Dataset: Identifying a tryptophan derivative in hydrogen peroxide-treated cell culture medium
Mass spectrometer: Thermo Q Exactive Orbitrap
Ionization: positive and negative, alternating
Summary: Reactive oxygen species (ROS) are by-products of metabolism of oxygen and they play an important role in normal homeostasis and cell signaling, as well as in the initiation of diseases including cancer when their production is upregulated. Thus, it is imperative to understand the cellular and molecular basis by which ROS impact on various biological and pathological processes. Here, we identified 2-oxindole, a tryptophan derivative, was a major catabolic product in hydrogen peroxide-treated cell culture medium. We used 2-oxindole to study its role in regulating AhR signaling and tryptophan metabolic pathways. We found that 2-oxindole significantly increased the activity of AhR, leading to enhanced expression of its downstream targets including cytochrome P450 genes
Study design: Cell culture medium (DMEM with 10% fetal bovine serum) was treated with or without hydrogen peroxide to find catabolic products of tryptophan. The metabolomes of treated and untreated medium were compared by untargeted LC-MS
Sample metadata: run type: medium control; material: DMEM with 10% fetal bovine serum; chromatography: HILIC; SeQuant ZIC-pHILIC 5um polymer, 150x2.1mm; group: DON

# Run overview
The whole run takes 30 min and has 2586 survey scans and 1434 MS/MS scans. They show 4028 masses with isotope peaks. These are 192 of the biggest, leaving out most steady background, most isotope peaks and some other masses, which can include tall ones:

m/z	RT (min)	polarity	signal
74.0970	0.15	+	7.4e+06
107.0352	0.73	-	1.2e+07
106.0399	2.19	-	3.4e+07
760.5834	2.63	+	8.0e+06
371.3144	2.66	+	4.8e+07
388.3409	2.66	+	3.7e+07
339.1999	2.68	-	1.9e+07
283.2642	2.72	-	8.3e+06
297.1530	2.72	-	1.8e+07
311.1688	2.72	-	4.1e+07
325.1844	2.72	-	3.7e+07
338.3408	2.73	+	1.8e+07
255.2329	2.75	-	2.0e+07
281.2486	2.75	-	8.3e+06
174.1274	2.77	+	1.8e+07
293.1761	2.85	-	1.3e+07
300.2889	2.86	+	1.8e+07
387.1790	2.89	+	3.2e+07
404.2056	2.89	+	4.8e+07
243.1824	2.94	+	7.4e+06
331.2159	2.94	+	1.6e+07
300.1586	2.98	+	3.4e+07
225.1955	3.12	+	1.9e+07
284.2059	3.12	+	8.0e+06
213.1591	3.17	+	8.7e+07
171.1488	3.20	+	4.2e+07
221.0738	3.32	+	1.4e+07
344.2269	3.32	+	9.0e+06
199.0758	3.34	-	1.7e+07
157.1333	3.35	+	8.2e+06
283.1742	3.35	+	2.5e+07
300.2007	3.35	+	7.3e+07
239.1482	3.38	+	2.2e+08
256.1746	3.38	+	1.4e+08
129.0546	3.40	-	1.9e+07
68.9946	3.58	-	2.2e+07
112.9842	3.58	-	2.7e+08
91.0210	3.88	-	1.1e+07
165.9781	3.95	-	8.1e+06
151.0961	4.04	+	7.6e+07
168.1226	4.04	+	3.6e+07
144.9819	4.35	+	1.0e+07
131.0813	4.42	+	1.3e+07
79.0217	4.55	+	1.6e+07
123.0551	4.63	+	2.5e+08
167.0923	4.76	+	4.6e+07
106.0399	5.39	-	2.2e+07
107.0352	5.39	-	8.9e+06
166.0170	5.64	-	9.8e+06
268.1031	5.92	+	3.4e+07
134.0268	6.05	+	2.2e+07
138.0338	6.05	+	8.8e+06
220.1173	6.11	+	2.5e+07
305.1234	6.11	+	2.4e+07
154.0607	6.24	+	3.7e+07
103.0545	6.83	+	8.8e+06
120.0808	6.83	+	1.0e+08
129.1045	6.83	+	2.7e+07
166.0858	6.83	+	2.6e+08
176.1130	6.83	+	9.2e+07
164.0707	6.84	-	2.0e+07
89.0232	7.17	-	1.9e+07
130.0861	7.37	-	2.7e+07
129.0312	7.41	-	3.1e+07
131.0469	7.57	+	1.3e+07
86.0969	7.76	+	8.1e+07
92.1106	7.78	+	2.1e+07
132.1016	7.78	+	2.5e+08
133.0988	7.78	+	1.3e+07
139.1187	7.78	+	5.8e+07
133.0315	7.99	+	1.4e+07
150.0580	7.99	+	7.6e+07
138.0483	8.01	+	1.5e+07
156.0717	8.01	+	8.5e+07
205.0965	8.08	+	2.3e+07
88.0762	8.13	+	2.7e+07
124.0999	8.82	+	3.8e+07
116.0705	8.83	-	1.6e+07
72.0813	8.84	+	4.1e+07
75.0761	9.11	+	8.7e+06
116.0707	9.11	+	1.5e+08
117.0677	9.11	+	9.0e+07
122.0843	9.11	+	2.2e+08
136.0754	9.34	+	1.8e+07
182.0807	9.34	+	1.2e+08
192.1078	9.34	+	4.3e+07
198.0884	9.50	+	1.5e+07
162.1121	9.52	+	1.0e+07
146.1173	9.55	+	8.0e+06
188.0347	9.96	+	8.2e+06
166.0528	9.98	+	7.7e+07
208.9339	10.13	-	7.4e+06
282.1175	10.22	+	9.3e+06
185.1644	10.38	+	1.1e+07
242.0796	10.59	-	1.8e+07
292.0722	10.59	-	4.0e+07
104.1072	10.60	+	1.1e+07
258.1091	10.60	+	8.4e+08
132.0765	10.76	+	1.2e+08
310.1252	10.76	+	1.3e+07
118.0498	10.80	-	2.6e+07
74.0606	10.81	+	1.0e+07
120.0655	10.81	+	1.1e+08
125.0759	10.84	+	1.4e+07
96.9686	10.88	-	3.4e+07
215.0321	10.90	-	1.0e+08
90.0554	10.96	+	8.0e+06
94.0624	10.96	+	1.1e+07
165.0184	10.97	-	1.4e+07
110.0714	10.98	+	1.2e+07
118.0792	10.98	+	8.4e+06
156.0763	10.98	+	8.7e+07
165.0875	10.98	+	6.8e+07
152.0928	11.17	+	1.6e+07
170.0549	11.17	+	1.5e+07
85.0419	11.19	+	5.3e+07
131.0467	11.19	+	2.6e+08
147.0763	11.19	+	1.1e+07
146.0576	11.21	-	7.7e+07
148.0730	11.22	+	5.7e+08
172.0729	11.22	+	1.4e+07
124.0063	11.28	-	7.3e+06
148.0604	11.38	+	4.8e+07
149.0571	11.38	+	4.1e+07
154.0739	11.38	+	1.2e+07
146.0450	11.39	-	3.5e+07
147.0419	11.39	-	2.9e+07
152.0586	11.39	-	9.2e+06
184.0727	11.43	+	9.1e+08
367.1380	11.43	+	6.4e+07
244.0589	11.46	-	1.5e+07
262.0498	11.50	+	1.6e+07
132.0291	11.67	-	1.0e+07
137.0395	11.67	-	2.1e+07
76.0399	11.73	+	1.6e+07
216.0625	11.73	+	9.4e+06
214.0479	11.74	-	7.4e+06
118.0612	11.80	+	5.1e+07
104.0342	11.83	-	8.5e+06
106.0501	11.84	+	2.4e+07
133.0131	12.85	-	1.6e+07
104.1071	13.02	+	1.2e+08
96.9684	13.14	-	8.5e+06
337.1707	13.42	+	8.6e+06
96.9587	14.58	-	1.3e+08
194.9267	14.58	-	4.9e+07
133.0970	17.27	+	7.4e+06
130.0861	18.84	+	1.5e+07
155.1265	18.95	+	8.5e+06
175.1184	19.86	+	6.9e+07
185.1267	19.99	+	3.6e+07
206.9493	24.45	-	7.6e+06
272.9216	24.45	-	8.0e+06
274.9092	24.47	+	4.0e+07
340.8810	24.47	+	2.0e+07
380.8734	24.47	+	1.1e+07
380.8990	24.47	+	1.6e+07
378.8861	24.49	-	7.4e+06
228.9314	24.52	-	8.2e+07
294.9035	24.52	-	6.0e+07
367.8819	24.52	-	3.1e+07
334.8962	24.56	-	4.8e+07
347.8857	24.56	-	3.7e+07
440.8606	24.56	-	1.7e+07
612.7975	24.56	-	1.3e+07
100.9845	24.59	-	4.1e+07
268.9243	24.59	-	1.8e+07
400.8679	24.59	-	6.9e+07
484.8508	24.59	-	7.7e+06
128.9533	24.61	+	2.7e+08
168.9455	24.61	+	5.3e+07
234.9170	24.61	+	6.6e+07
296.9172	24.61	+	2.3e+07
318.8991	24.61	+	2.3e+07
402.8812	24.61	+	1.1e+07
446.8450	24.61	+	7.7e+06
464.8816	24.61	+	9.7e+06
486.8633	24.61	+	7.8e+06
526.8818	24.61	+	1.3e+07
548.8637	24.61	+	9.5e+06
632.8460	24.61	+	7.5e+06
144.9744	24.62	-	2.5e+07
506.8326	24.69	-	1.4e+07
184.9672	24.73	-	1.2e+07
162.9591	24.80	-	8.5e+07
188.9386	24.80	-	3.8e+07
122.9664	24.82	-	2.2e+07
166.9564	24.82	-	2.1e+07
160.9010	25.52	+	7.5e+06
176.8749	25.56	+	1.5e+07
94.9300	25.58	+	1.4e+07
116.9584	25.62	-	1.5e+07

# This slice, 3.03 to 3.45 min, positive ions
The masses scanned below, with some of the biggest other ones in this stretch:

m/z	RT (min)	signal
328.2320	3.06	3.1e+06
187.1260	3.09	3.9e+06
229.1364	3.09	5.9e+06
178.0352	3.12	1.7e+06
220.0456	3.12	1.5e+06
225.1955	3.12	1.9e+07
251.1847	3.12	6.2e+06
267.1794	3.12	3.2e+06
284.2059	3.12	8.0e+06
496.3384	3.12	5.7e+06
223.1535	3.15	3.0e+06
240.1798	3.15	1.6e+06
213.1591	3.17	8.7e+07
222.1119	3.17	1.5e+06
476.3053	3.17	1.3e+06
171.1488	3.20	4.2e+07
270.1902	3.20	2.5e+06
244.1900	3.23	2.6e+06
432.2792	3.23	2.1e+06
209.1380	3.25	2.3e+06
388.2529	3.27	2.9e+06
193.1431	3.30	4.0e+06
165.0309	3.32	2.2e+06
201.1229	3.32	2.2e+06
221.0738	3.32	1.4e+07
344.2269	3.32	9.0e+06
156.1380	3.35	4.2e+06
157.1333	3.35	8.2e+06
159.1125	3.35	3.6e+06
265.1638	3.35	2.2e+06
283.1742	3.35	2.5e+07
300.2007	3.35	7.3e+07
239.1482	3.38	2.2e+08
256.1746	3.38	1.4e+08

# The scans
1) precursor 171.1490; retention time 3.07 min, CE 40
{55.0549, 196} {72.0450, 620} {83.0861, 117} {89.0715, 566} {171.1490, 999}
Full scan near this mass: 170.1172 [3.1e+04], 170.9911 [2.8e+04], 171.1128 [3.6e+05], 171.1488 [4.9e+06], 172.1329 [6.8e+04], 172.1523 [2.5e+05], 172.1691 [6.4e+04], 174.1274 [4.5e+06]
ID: C9H19N2O+; most likely C9H18N2O as [M+H]+. No structure assigned. (p = 0.90).
Structure candidates for C9H18N2O [M+H]+, most likely first:
19% 3-Cyclohexyl-1,1-dimethylurea, CN(C)C(=O)NC1CCCCC1
81% none of these

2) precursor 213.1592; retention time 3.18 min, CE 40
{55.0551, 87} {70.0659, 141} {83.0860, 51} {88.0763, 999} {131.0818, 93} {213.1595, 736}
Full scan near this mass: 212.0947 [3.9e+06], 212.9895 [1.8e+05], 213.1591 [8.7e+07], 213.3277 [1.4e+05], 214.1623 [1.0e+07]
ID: C11H21N2O2+; most likely C11H20N2O2 as [M+H]+. No structure assigned. (p = 0.96). Likely class: Oxazinanes.
Structure candidates for C11H20N2O2 [M+H]+, most likely first:
43% N-cyclohexylmorpholine-4-carboxamide, O=C(NC1CCCCC1)N1CCOCC1
57% none of these

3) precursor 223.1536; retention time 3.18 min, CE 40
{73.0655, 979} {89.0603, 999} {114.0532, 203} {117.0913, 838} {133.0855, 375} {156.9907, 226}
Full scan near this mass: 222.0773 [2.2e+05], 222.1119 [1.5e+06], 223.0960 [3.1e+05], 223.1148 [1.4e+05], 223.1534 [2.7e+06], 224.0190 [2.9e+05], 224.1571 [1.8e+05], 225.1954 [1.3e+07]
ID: [M+H]+ of C10H22O5, probably 3,6,9,12-Tetraoxatetradecan-1-ol, CCOCCOCCOCCOCCO. (p = 0.80). Likely class: Organooxygen compounds.
Structure candidates for C10H22O5 [M+H]+, most likely first:
80% 3,6,9,12-Tetraoxatetradecan-1-ol, CCOCCOCCOCCOCCO
20% none of these

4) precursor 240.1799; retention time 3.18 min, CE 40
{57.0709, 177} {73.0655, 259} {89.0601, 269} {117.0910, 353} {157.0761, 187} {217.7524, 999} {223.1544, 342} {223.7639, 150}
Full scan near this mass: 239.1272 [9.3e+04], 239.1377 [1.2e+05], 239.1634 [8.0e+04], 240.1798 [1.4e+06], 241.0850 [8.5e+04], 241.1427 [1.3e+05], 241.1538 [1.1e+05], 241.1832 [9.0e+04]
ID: Appears at about the same time as scan 3, and the two masses fit one molecule, C10H22O5, as [M+H]+ there and [M+NH4]+ here. The ion is then C10H26NO5+.

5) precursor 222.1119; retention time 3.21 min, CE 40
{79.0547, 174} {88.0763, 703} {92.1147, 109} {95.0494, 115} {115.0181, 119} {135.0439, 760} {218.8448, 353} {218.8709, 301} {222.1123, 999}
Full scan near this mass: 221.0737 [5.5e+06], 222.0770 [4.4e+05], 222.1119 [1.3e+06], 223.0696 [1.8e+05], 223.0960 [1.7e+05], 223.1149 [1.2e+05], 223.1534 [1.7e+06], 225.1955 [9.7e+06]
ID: C12H16NO3+; most likely C12H15NO3 as [M+H]+. No structure assigned. (p = 0.93).
Structure candidates for C12H15NO3 [M+H]+, most likely first:
30% 2-morpholin-4-yl-2-phenylacetic acid, O=C(O)C(c1ccccc1)N1CCOCC1
70% none of these

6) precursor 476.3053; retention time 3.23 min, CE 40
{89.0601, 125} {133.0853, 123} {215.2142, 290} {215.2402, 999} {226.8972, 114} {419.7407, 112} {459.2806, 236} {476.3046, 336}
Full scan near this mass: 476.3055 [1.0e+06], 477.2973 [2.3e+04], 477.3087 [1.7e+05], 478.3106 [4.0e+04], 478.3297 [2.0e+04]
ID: Mass differences fit NH3 to 459.2806.

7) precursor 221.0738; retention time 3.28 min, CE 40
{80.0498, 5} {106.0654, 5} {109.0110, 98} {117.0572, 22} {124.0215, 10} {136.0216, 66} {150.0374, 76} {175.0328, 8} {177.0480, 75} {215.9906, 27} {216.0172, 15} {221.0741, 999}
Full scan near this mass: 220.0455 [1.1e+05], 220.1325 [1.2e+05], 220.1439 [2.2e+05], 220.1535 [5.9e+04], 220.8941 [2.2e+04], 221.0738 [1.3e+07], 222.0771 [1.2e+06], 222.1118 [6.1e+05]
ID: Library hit: 2-(4-Morpholinyl)benzothiazole; C11H12N2OS; [M+H]+; c1ccc2sc(N3CCOCC3)nc2c1. Compound class: Organoheterocyclic compounds / Benzothiazoles.

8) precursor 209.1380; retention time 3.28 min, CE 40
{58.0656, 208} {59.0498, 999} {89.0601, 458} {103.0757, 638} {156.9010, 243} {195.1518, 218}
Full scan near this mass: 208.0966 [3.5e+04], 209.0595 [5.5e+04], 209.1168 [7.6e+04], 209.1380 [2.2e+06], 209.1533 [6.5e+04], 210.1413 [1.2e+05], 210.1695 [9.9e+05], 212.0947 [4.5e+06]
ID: [M+H]+ of C9H20O5, probably COCCOCCOCCOCCO. (p = 0.80). Likely class: Organooxygen compounds.
Structure candidates for C9H20O5 [M+H]+, most likely first:
80% COCCOCCOCCOCCO
20% none of these

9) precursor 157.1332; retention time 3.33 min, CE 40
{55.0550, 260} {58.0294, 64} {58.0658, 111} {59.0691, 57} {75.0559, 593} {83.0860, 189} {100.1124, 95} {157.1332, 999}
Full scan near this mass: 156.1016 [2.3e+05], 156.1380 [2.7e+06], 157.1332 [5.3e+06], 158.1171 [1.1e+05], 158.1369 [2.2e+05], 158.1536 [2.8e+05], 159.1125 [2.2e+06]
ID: C8H17N2O+; most likely C8H16N2O as [M+H]+. No structure assigned. (p = 0.94).
Structure candidates for C8H16N2O [M+H]+, most likely first:
36% 1-cyclohexyl-3-methylurea, CNC(=O)NC1CCCCC1
64% none of these

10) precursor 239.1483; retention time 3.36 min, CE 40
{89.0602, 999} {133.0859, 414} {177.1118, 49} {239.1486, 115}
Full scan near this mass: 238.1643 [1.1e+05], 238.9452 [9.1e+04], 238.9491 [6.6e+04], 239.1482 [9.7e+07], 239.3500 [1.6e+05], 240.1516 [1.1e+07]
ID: The ion is C10H23O6+. (p = 1.00) Likely class: Organooxygen compounds.

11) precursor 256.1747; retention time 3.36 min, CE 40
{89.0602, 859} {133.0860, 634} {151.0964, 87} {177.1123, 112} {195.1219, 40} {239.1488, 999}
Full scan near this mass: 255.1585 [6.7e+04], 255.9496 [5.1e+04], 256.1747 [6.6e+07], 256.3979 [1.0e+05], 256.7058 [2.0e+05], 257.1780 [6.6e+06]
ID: C10H22O6, seen as [M+NH4]+; assigned to pentaethylene glycol, OCCOCCOCCOCCOCCO. (p = 0.91). Likely class: Organooxygen compounds.
Structure candidates for C10H22O6 [M+NH4]+, most likely first:
91% pentaethylene glycol, OCCOCCOCCOCCOCCO
9% none of these

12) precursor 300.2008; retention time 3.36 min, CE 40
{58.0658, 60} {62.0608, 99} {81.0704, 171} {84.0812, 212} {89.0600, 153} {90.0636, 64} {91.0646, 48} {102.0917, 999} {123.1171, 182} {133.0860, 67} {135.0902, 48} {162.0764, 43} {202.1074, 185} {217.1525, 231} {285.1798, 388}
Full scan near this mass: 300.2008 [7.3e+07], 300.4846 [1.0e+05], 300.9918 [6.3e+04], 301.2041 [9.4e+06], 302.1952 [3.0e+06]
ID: The ion is C12H30NO7+. (p = 0.93) Likely class: Organooxygen compounds. Another ion of the same compound would help confirm this.

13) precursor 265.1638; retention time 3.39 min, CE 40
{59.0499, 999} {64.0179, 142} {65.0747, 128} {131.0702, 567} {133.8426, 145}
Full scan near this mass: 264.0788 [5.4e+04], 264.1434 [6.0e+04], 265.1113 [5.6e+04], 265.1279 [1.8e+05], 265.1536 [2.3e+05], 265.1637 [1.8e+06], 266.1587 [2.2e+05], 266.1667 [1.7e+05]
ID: The ion is C12H25O6+. (p = 1.00)

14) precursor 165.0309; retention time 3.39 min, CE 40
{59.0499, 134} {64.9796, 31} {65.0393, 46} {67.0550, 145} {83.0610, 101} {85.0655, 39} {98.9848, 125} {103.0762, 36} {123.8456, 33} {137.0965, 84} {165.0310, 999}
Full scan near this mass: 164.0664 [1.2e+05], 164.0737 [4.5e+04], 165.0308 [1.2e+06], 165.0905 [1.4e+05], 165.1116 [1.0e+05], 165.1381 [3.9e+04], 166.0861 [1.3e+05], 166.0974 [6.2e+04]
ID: The ion is C5H10O4P+. (p = 0.94). Likely class: Organic phosphoric acids and derivatives.
Structure candidates for C5H9O4P [M+H]+, most likely first:
9% pent-3-yn-2-yl dihydrogen phosphate, CC#CC(C)OP(=O)(O)O
6% cyclopenten-1-yl dihydrogen phosphate, O=P(O)(O)OC1=CCCC1
85% none of these

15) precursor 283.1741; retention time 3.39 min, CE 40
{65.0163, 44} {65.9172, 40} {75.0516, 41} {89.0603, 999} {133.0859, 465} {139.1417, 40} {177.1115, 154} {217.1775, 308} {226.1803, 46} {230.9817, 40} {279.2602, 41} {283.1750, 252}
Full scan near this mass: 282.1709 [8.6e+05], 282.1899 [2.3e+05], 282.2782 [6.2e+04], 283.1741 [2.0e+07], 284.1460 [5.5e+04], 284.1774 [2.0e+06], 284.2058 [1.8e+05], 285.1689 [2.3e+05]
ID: [M+H]+ of C12H26O7, probably Hexaethylene glycol, OCCOCCOCCOCCOCCOCCO. (p = 0.75) Likely class: Organooxygen compounds. Another ion of the same compound would help confirm this.

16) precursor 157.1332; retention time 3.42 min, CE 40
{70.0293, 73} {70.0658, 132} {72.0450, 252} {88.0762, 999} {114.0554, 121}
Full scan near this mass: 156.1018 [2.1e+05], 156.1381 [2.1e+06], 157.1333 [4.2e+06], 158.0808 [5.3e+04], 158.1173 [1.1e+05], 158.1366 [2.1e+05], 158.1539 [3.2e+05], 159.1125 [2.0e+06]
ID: The ion is C8H17N2O+. (p = 0.97)

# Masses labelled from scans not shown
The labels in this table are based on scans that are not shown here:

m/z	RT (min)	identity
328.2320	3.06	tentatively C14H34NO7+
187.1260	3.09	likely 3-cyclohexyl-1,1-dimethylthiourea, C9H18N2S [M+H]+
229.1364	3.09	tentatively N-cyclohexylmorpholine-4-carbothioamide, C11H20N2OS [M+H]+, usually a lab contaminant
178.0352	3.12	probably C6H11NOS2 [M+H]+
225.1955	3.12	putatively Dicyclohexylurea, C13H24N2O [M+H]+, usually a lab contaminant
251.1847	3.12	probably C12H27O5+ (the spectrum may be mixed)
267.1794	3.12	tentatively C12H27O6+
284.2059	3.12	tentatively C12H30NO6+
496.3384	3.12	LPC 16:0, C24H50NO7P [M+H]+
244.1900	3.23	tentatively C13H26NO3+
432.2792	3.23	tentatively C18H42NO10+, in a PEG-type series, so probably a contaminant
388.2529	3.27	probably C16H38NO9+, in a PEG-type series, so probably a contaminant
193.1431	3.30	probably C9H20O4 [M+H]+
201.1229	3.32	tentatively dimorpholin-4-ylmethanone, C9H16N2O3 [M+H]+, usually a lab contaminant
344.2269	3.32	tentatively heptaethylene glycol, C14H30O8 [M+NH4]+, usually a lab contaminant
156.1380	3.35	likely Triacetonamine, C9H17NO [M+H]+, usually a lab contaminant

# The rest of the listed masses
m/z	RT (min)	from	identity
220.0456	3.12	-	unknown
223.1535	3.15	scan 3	likely 3,6,9,12-Tetraoxatetradecan-1-ol, C10H22O5 [M+H]+, usually a lab contaminant
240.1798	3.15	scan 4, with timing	probably [M+NH4]+ of the molecule that gives 223.1535 (likely 3,6,9,12-Tetraoxatetradecan-1-ol), usually a lab contaminant
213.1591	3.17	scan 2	probably C11H20N2O2 [M+H]+
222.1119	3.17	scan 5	probably C12H15NO3 [M+H]+
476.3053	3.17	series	probably a PEG-type polymer or detergent, in a series with steps of C2H4O
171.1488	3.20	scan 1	probably C9H18N2O [M+H]+
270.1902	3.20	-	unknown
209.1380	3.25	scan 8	likely COCCOCCOCCOCCO, C9H20O5 [M+H]+, usually a lab contaminant
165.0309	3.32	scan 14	C5H10O4P+
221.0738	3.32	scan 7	putatively 2-(4-Morpholinyl)benzothiazole, C11H12N2OS [M+H]+, usually a lab contaminant
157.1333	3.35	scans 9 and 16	probably C8H16N2O [M+H]+
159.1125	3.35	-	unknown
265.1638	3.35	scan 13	C12H25O6+
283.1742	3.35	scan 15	likely Hexaethylene glycol, C12H26O7 [M+H]+, usually a lab contaminant
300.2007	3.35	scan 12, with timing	probably [M+NH4]+ of the molecule that gives 283.1742 (likely Hexaethylene glycol), usually a lab contaminant
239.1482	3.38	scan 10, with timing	probably [M+H]+ of the molecule that gives 256.1746 (pentaethylene glycol), usually a lab contaminant
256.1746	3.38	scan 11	pentaethylene glycol, C10H22O6 [M+NH4]+, usually a lab contaminant

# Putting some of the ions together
- At 3.15 min, 2 masses probably come from one molecule, likely 3,6,9,12-Tetraoxatetradecan-1-ol (C10H22O5), usually a lab contaminant: 223.1535 [M+H]+ and 240.1798 [M+NH4]+.
- At 3.35 min, 2 masses probably come from one molecule, likely Hexaethylene glycol (C12H26O7), usually a lab contaminant: 283.1742 [M+H]+ and 300.2007 [M+NH4]+.
- At 3.38 min, 2 masses probably come from one molecule, pentaethylene glycol (C10H22O6), usually a lab contaminant: 256.1746 [M+NH4]+ and 239.1482 [M+H]+.